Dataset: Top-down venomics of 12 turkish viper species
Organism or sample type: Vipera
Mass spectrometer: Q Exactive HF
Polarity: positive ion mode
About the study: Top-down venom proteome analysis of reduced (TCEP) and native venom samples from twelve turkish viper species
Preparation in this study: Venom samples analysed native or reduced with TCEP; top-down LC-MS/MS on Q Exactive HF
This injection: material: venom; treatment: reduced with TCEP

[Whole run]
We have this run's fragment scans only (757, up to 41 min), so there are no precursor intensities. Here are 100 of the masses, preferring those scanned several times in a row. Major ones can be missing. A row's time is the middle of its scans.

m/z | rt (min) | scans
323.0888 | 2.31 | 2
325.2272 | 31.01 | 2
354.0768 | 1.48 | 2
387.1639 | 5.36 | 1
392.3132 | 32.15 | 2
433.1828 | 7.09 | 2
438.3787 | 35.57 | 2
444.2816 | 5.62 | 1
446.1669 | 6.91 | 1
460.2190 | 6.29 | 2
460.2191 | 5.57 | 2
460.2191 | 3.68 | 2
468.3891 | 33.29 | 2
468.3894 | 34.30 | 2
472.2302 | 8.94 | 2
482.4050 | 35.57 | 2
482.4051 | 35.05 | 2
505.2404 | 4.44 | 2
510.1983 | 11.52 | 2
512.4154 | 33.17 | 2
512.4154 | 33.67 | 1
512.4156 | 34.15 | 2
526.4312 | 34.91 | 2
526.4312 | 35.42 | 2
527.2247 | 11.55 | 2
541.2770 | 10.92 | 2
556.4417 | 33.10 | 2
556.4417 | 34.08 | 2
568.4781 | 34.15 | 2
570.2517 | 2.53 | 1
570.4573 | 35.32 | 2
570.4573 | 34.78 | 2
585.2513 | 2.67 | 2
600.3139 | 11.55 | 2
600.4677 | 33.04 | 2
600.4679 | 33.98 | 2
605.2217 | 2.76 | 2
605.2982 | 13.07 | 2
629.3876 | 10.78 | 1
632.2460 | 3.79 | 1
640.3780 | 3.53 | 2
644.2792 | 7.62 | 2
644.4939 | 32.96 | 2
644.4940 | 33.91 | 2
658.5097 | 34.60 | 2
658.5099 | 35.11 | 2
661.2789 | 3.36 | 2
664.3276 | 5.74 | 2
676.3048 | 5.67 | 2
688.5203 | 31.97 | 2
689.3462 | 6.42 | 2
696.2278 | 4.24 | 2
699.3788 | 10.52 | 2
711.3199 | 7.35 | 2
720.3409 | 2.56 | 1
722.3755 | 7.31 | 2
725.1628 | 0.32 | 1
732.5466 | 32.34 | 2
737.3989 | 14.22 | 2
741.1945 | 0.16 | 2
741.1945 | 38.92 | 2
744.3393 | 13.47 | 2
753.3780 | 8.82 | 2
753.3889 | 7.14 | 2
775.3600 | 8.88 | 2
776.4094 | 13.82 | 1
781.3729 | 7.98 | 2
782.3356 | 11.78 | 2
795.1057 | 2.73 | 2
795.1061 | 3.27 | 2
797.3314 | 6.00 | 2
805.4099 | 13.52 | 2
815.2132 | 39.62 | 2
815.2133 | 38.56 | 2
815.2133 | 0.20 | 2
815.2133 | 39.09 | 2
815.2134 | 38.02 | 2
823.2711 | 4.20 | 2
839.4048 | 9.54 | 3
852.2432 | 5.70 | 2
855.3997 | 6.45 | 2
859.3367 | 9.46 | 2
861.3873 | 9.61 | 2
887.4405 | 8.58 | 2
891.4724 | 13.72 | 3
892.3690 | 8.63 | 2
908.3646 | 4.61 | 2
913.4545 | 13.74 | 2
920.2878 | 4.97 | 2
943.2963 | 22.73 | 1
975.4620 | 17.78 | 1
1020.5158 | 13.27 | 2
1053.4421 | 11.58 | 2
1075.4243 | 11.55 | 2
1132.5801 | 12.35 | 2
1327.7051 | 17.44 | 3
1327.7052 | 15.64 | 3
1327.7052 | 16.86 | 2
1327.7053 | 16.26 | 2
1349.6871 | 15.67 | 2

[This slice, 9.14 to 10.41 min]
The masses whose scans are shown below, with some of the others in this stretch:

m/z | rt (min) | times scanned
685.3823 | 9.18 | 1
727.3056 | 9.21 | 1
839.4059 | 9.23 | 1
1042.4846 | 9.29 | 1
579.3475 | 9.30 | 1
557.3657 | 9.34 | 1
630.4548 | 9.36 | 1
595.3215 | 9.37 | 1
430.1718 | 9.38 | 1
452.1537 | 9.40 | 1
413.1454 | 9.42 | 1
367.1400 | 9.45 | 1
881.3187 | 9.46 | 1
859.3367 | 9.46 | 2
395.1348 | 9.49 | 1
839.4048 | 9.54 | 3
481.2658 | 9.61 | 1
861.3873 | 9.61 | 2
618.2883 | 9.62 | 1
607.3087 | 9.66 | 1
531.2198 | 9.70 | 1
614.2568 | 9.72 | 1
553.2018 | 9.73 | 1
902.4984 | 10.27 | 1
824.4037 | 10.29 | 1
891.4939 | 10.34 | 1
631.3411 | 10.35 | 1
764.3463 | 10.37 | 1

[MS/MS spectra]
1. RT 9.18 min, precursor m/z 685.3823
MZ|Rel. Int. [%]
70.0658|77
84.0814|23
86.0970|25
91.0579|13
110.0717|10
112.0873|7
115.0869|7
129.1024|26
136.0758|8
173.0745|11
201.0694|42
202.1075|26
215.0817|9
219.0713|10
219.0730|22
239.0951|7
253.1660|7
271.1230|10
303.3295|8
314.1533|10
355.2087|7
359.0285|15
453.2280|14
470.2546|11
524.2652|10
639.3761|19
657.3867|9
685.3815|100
Losses from the precursor: CO to 657.3867, CH2O2 to 639.3761. Low-mass fragments fit 136.0758 C8H10NO+, 115.0869 C5H11N2O+, 112.0873 C5H10N3+, 110.0717 C5H8N3+, 86.0970 C5H12N+, 84.0814 C5H10N+. Formula: undetermined. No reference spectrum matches.

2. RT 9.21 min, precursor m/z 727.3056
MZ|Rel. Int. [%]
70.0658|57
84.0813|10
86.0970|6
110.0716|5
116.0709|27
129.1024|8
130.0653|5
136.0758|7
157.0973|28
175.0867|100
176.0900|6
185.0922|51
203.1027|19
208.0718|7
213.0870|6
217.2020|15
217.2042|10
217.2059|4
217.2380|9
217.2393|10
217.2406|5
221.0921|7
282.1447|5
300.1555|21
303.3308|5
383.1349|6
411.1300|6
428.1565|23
Low-mass fragments fit 157.0973 C7H13N2O2+, 136.0758 C8H10NO+, 116.0709 C5H10NO2+, 110.0716 C5H8N3+, 86.0970 C5H12N+, 84.0813 C5H10N+. Formula: undetermined. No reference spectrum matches.

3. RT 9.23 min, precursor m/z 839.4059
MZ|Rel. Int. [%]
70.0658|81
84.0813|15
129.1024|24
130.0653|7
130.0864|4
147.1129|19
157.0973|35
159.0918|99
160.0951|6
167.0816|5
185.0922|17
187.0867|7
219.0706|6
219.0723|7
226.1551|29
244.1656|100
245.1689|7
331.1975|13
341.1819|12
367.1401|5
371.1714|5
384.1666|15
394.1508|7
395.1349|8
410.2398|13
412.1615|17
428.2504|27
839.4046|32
Likely formula C39H54N10O11 ([M+H]+, ion C39H55N10O11+). (p = 0.93).
Fragment ions: 70.0658 = C4H8N+ | 84.0813 = C5H10N+ | 130.0653 = C9H8N+ | 130.0864 = C6H12NO2+ | 147.1129 = C6H15N2O2+ | 157.0973 = C7H13N2O2+ | 159.0918 = C10H11N2+ | 167.0816 = C8H11N2O2+ | 185.0922 = C8H13N2O3+ | 187.0867 = C11H11N2O+ | 219.0723 = C6H11N4O5+ | 226.1551 = C11H20N3O2+ | 244.1656 = C11H22N3O3+ | 331.1975 = C14H27N4O5+ | 839.4046 = C39H55N10O11+ precursor
Ranked candidates for C39H54N10O11 [M+H]+: NCCCCC(NC(=O)C1CCCN1C(=O)C(CO)NC(=O)C1CCCN1C(=O)C(Cc1c[nH]c2ccccc12)NC(=O)C(CC(N)=O)NC(=O)C1CCC(=O)N1)C(=O)O (in silico), p=0.17 | something else, p=0.83

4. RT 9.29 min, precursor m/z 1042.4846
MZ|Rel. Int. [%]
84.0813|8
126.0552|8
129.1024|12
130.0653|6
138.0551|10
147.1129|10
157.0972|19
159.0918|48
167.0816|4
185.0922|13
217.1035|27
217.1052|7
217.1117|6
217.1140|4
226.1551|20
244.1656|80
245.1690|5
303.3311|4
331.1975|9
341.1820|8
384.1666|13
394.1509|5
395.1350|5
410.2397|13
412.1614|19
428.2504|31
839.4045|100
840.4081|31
Losses from the precursor: C8H13NO5 to 839.4045. Low-mass fragments fit 159.0918 C10H11N2+, 157.0972 C7H13N2O2+, 147.1129 C6H15N2O2+, 138.0551 C7H8NO2+, 130.0653 C9H8N+, 126.0552 C6H8NO2+, 84.0813 C5H10N+. Formula: undetermined. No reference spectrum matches.

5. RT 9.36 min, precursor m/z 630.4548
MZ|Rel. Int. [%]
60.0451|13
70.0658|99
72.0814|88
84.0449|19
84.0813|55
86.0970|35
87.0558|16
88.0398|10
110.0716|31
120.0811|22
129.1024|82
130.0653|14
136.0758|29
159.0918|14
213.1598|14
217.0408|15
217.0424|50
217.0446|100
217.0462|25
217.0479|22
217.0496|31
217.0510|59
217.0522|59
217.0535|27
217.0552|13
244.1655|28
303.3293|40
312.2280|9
Low-mass fragments fit 159.0918 C10H11N2+, 136.0758 C8H10NO+, 130.0653 C9H8N+, 120.0811 C8H10N+, 110.0716 C5H8N3+, 88.0398 C3H6NO2+, 87.0558 C3H7N2O+, 86.0970 C5H12N+, 84.0813 C5H10N+, 84.0449 C4H6NO+. Formula: undetermined. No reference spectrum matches.

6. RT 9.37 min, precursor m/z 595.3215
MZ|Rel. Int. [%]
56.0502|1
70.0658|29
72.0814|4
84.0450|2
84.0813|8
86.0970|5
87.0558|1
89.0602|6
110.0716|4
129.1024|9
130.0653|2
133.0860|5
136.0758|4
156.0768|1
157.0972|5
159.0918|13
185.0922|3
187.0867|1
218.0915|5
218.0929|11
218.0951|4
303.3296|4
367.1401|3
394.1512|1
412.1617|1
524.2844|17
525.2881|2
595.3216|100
Likely formula C26H48N6O7 ([M+K]+, ion C26H48KN6O7+). Another ion of the same compound would help confirm this. (p = 0.75).
Fragment ions: 70.0658 = C4H8N+ | 72.0814 = C4H10N+ | 84.0450 = C4H6NO+ | 84.0813 = C5H10N+ | 86.0970 = C5H12N+ | 87.0558 = C3H7N2O+ | 110.0716 = C5H8N3+ | 130.0653 = C9H8N+ | 136.0758 = C8H10NO+ | 157.0972 = C7H13N2O2+ | 159.0918 = C10H11N2+ | 187.0867 = C11H11N2O+ | 218.0915 = C9H10N6O+• | 218.0929 = C11H12N3O2+ | 218.0951 = C11H17KNO+ | 367.1401 = C16H26KNO6+• | 524.2844 = C23H43KN5O6+ | 595.3216 = C26H48KN6O7+ precursor

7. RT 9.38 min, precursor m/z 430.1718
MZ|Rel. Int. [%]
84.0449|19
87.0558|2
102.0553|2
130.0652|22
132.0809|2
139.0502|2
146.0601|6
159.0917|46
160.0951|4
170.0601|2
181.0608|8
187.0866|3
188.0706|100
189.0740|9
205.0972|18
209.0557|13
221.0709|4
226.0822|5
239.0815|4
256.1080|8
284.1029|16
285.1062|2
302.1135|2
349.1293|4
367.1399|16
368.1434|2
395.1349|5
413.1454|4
[M+H]+ of C20H23N5O6; a weak lead is NC(=O)CC(NC(=O)C1CCC(=O)N1)C(=O)NC(Cc1c[nH]c2ccccc12)C(=O)O or something close to it. (p = 0.52).
Fragment ions: 84.0449 = C4H6NO+ | 130.0652 = C9H8N+ | 146.0601 = C9H8NO+ | 159.0917 = C10H11N2+ | 181.0608 = C8H9N2O3+ | 188.0706 = C11H10NO2+ | 205.0972 = C11H13N2O2+ | 209.0557 = C9H9N2O4+ | 226.0822 = C9H12N3O4+ | 239.0815 = C14H11N2O2+ | 256.1080 = C14H14N3O2+ | 284.1029 = C15H14N3O3+ | 349.1293 = C19H17N4O3+ | 367.1399 = C19H19N4O4+ | 395.1349 = C20H19N4O5+
Ranked candidates: NC(=O)CC(NC(=O)C1CCC(=O)N1)C(=O)NC(Cc1c[nH]c2ccccc12)C(=O)O as [M+H]+, p=0.32 | NC(=O)CC(NC(=O)C(N)CCC(=O)O)C(=O)NC(Cc1c[nH]c2ccccc12)C(=O)O as [M+H-H2O]+, p=0.11 | NC(=O)CC(NC(=O)C1NCCC1=O)C(=O)NC(Cc1c[nH]c2ccccc12)C(=O)O as [M+H]+, p=0.04 | something else, p=0.53

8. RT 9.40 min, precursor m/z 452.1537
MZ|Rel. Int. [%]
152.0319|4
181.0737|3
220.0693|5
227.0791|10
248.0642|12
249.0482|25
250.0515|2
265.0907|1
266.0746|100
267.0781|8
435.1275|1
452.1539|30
Elutes with scan 7, and together they fit one molecule, C20H23N5O6, as [M+H]+ there and [M+Na]+ here. [M+Na]+ of C20H23N5O6; a weak lead is NC(=O)CC(NC(=O)C1CCC(=O)N1)C(=O)NC(Cc1c[nH]c2ccccc12)C(=O)O or something close to it. (p = 0.63).
Fragment ions: 152.0319 = C5H7NNaO3+ | 220.0693 = C8H11N3NaO3+ | 227.0791 = C11H12N2NaO2+ | 248.0642 = C9H11N3NaO4+ | 249.0482 = C9H10N2NaO5+ | 266.0746 = C9H13N3NaO5+ | 452.1539 = C20H23N5NaO6+ precursor

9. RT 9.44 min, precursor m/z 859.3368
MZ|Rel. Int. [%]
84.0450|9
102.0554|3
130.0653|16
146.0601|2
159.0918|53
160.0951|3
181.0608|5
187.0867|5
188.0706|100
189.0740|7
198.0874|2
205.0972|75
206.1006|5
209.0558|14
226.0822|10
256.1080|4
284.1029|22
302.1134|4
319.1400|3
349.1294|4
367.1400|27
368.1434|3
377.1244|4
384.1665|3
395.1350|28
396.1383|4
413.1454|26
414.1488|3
Elutes with scan 7, and together they fit one molecule, C20H23N5O6, as [M+H]+ there and [2M+H]+ here. So this ion is probably C40H47N10O12+.
Fragment ions: 84.0450 = C4H6NO+ | 130.0653 = C9H8N+ | 159.0918 = C10H11N2+ | 181.0608 = C8H9N2O3+ | 187.0867 = C11H11N2O+ | 188.0706 = C11H10NO2+ | 205.0972 = C11H13N2O2+ | 209.0558 = C9H9N2O4+ | 226.0822 = C9H12N3O4+ | 284.1029 = C15H14N3O3+ | 302.1134 = C15H16N3O4+

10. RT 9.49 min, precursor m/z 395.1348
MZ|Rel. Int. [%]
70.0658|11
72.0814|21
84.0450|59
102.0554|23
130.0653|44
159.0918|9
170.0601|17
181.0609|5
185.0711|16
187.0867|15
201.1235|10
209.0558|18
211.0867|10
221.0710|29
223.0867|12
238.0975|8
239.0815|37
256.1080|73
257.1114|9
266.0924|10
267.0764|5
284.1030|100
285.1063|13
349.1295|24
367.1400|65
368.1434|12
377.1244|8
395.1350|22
Tentative composition C20H19N4O5+. (p = 0.65).
Fragment ions: 70.0658 = C4H8N+ | 72.0814 = C4H10N+ | 84.0450 = C4H6NO+ | 102.0554 = C4H8NO2+ | 130.0653 = C9H8N+ | 159.0918 = C10H11N2+ | 170.0601 = C11H8NO+ | 181.0609 = C8H9N2O3+ | 185.0711 = C11H9N2O+ | 187.0867 = C11H11N2O+ | 209.0558 = C9H9N2O4+ | 211.0867 = C13H11N2O+ | 221.0710 = C14H9N2O+ | 223.0867 = C14H11N2O+ | 238.0975 = C14H12N3O+ | 239.0815 = C14H11N2O2+ | 256.1080 = C14H14N3O2+ | 266.0924 = C15H12N3O2+ | 267.0764 = C15H11N2O3+ | 284.1030 = C15H14N3O3+ | 349.1295 = C19H17N4O3+ | 367.1400 = C19H19N4O4+ | 377.1244 = C20H17N4O4+ | 395.1350 = C20H19N4O5+ precursor

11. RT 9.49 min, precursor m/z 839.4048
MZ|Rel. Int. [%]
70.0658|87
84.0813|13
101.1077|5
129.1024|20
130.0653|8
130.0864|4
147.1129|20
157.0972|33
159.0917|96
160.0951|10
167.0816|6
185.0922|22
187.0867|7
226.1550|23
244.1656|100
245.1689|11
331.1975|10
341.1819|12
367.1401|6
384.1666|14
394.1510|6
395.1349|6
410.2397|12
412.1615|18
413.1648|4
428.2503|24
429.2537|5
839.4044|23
Composition C39H55N10O11+; not identified further. (p = 0.93).
Fragment ions: 70.0658 = C4H8N+ | 84.0813 = C5H10N+ | 101.1077 = C5H13N2+ | 130.0653 = C9H8N+ | 130.0864 = C6H12NO2+ | 147.1129 = C6H15N2O2+ | 157.0972 = C7H13N2O2+ | 159.0917 = C10H11N2+ | 167.0816 = C8H11N2O2+ | 185.0922 = C8H13N2O3+ | 187.0867 = C11H11N2O+ | 226.1550 = C11H20N3O2+ | 244.1656 = C11H22N3O3+ | 331.1975 = C14H27N4O5+ | 839.4044 = C39H55N10O11+ precursor

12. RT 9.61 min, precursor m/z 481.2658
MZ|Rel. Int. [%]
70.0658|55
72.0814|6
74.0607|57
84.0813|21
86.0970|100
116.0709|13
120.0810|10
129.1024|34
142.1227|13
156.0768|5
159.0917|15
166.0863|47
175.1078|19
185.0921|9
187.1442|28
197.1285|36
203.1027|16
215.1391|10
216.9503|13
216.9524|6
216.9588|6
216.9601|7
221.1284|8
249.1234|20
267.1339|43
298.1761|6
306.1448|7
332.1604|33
Low-mass fragments fit 159.0917 C10H11N2+, 156.0768 C6H10N3O2+, 142.1227 C8H16NO+, 120.0810 C8H10N+, 116.0709 C5H10NO2+, 86.0970 C5H12N+, 84.0813 C5H10N+. Formula: undetermined. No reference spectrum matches.

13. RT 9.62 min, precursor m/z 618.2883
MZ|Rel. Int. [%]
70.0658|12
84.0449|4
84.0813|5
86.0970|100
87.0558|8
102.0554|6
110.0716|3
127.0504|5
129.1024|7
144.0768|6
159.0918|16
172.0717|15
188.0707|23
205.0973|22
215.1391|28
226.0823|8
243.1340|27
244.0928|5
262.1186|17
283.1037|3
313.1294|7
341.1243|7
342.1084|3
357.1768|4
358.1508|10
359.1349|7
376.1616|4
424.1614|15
Likely formula C28H39N7O9 ([M+H]+, ion C28H40N7O9+). (p = 0.88).
Fragment ions: 70.0658 = C4H8N+ | 84.0449 = C4H6NO+ | 84.0813 = C5H10N+ | 86.0970 = C5H12N+ | 87.0558 = C3H7N2O+ | 102.0554 = C4H8NO2+ | 127.0504 = C5H7N2O2+ | 144.0768 = C5H10N3O2+ | 159.0918 = C10H11N2+ | 172.0717 = C6H10N3O3+ | 188.0707 = C11H10NO2+ | 205.0973 = C11H13N2O2+ | 215.1391 = C10H19N2O3+ | 226.0823 = C9H12N3O4+ | 243.1340 = C11H19N2O4+ | 244.0928 = C9H14N3O5+ | 262.1186 = C13H16N3O3+

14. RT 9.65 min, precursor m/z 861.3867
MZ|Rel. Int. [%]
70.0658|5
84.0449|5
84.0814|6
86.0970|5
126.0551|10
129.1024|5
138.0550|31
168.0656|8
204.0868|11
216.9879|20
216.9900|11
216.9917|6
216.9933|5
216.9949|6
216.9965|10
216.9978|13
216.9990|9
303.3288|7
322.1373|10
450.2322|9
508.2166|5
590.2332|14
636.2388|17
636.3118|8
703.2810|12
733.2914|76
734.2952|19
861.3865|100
Likely formula C39H54N10O11 ([M+Na]+, ion C39H54N10NaO11+). Another ion of the same compound would help confirm this. (p = 0.81).
Fragment ions: 70.0658 = C4H8N+ | 84.0449 = C4H6NO+ | 84.0814 = C5H10N+ | 86.0970 = C5H12N+ | 126.0551 = C6H8NO2+ | 138.0550 = C7H8NO2+ | 168.0656 = C8H10NO3+ | 204.0868 = C8H14NO5+ | 733.2914 = C33H42N8NaO10+ | 861.3865 = C39H54N10NaO11+ precursor

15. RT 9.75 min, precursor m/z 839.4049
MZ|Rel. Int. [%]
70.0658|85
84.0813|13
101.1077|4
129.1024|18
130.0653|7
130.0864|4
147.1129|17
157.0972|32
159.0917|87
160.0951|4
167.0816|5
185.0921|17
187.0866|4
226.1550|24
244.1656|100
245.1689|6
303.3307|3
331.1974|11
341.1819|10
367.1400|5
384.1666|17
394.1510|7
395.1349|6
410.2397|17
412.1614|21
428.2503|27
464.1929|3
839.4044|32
Appears at about the same time as scan 14, and the two masses fit one molecule, C39H54N10O11, as [M+Na]+ there and [M+H]+ here. The ion is then C39H55N10O11+.
Fragment ions: 70.0658 = C4H8N+ | 84.0813 = C5H10N+ | 101.1077 = C5H13N2+ | 130.0653 = C9H8N+ | 147.1129 = C6H15N2O2+ | 157.0972 = C7H13N2O2+ | 159.0917 = C10H11N2+ | 167.0816 = C8H11N2O2+ | 185.0921 = C8H13N2O3+ | 187.0866 = C11H11N2O+ | 226.1550 = C11H20N3O2+ | 244.1656 = C11H22N3O3+ | 331.1974 = C14H27N4O5+ | 839.4044 = C39H55N10O11+ precursor
Ranked candidates for C39H54N10O11 [M+H]+: NCCCCC(NC(=O)C1CCCN1C(=O)C(CO)NC(=O)C1CCCN1C(=O)C(Cc1c[nH]c2ccccc12)NC(=O)C(CC(N)=O)NC(=O)C1CCC(=O)N1)C(=O)O (in silico), p=0.17 | something else, p=0.83

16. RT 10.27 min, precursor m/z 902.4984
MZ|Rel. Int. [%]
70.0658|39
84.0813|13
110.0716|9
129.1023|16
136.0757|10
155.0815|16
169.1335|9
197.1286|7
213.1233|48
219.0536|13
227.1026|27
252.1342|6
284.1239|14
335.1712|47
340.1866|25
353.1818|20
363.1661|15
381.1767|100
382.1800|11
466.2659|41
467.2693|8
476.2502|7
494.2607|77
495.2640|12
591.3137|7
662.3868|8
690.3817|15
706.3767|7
Low-mass fragments fit 169.1335 C9H17N2O+, 155.0815 C7H11N2O2+, 136.0757 C8H10NO+, 110.0716 C5H8N3+, 84.0813 C5H10N+. Formula: undetermined. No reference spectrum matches.

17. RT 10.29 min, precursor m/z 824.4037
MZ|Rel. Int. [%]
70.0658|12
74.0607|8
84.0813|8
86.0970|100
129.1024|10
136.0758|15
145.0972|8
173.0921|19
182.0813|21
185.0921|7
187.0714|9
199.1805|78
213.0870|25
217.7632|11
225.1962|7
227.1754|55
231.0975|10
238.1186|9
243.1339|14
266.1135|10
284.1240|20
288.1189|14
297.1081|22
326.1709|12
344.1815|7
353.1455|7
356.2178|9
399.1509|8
Low-mass fragments fit 173.0921 C7H13N2O3+, 145.0972 C6H13N2O2+, 136.0758 C8H10NO+, 86.0970 C5H12N+, 84.0813 C5H10N+. Formula: undetermined. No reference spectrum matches.

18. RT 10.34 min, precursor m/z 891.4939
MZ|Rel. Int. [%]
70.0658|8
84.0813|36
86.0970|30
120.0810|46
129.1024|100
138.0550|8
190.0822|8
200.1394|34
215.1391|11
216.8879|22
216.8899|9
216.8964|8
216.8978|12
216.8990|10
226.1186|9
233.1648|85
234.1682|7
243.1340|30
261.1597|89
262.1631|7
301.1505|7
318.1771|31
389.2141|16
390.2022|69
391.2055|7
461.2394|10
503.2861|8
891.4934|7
Low-mass fragments fit 138.0550 C7H8NO2+, 120.0810 C8H10N+, 86.0970 C5H12N+, 84.0813 C5H10N+. Formula: undetermined. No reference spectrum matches.

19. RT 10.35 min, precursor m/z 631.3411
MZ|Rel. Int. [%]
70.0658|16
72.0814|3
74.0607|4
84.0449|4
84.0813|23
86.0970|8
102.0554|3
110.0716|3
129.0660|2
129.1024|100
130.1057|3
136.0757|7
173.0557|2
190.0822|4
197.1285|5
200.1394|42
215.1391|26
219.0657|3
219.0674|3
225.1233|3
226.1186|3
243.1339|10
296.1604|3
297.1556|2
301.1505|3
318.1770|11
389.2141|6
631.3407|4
Low-mass fragments fit 136.0757 C8H10NO+, 86.0970 C5H12N+, 84.0813 C5H10N+. Formula: undetermined. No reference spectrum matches.

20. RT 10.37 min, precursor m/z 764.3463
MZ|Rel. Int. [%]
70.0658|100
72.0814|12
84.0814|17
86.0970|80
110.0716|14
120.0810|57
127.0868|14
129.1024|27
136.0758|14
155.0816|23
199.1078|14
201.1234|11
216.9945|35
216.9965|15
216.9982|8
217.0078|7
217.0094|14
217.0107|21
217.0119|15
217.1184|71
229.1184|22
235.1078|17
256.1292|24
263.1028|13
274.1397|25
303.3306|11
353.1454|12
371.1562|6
Low-mass fragments fit 155.0816 C7H11N2O2+, 136.0758 C8H10NO+, 127.0868 C6H11N2O+, 120.0810 C8H10N+, 110.0716 C5H8N3+, 86.0970 C5H12N+, 84.0814 C5H10N+. Formula: undetermined. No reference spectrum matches.

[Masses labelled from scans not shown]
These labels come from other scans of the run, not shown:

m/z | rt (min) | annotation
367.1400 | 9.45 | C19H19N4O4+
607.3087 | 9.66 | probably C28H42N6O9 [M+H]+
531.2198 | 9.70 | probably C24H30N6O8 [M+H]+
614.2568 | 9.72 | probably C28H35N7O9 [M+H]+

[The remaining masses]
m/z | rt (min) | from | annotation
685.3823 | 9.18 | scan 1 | not assigned
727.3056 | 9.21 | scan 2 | not assigned
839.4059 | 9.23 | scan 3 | probably C39H54N10O11 [M+H]+
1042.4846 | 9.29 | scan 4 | not assigned
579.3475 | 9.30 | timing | probably [M+Na]+ of the molecule that gives 595.3215 (C26H48N6O7)
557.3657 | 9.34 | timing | probably [M+H]+ of the molecule that gives 595.3215 (C26H48N6O7)
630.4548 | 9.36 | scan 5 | not assigned
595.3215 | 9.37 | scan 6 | probably C26H48N6O7 [M+K]+
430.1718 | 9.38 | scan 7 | tentatively NC(=O)CC(NC(=O)C1CCC(=O)N1)C(=O)NC(Cc1c[nH]c2ccccc12)C(=O)O or an isomer, C20H23N5O6 [M+H]+
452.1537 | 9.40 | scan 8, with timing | probably [M+Na]+ of the molecule that gives 430.1718 (C20H23N5O6)
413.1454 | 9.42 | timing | probably [M+H-NH3]+ of the molecule that gives 430.1718 (C20H23N5O6)
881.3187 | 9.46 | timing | probably [2M+Na]+ of the molecule that gives 430.1718 (C20H23N5O6)
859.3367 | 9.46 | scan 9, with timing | probably [2M+H]+ of the molecule that gives 430.1718 (C20H23N5O6)
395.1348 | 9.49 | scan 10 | tentatively C20H19N4O5+
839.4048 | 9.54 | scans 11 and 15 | probably C39H54N10O11 [M+H]+
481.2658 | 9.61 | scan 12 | not assigned
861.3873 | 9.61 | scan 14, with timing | probably [M+Na]+ of the molecule that gives 839.4048 (C39H54N10O11)
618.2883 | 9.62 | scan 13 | probably C28H39N7O9 [M+H]+
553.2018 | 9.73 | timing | probably [M+Na]+ of the molecule that gives 531.2198 (C24H30N6O8)
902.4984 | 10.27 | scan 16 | not assigned
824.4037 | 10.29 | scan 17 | not assigned
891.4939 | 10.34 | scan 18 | not assigned
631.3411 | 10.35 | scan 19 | not assigned
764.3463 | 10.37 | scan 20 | not assigned

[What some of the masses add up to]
- At 9.37 min, 3 masses probably come from one molecule, C26H48N6O7: 595.3215 [M+K]+, 557.3657 [M+H]+ and 579.3475 [M+Na]+.
- At 9.38 min, 5 masses probably come from one molecule, tentatively NC(=O)CC(NC(=O)C1CCC(=O)N1)C(=O)NC(Cc1c[nH]c2ccccc12)C(=O)O or an isomer (C20H23N5O6): 430.1718 [M+H]+, 452.1537 [M+Na]+, 859.3367 [2M+H]+, 881.3187 [2M+Na]+ and 413.1454 [M+H-NH3]+.
- At 9.54 min, 2 masses probably come from one molecule, C39H54N10O11: 839.4048 [M+H]+ and 861.3873 [M+Na]+.
- At 9.70 min, 2 masses probably come from one molecule, C24H30N6O8: 531.2198 [M+H]+ and 553.2018 [M+Na]+.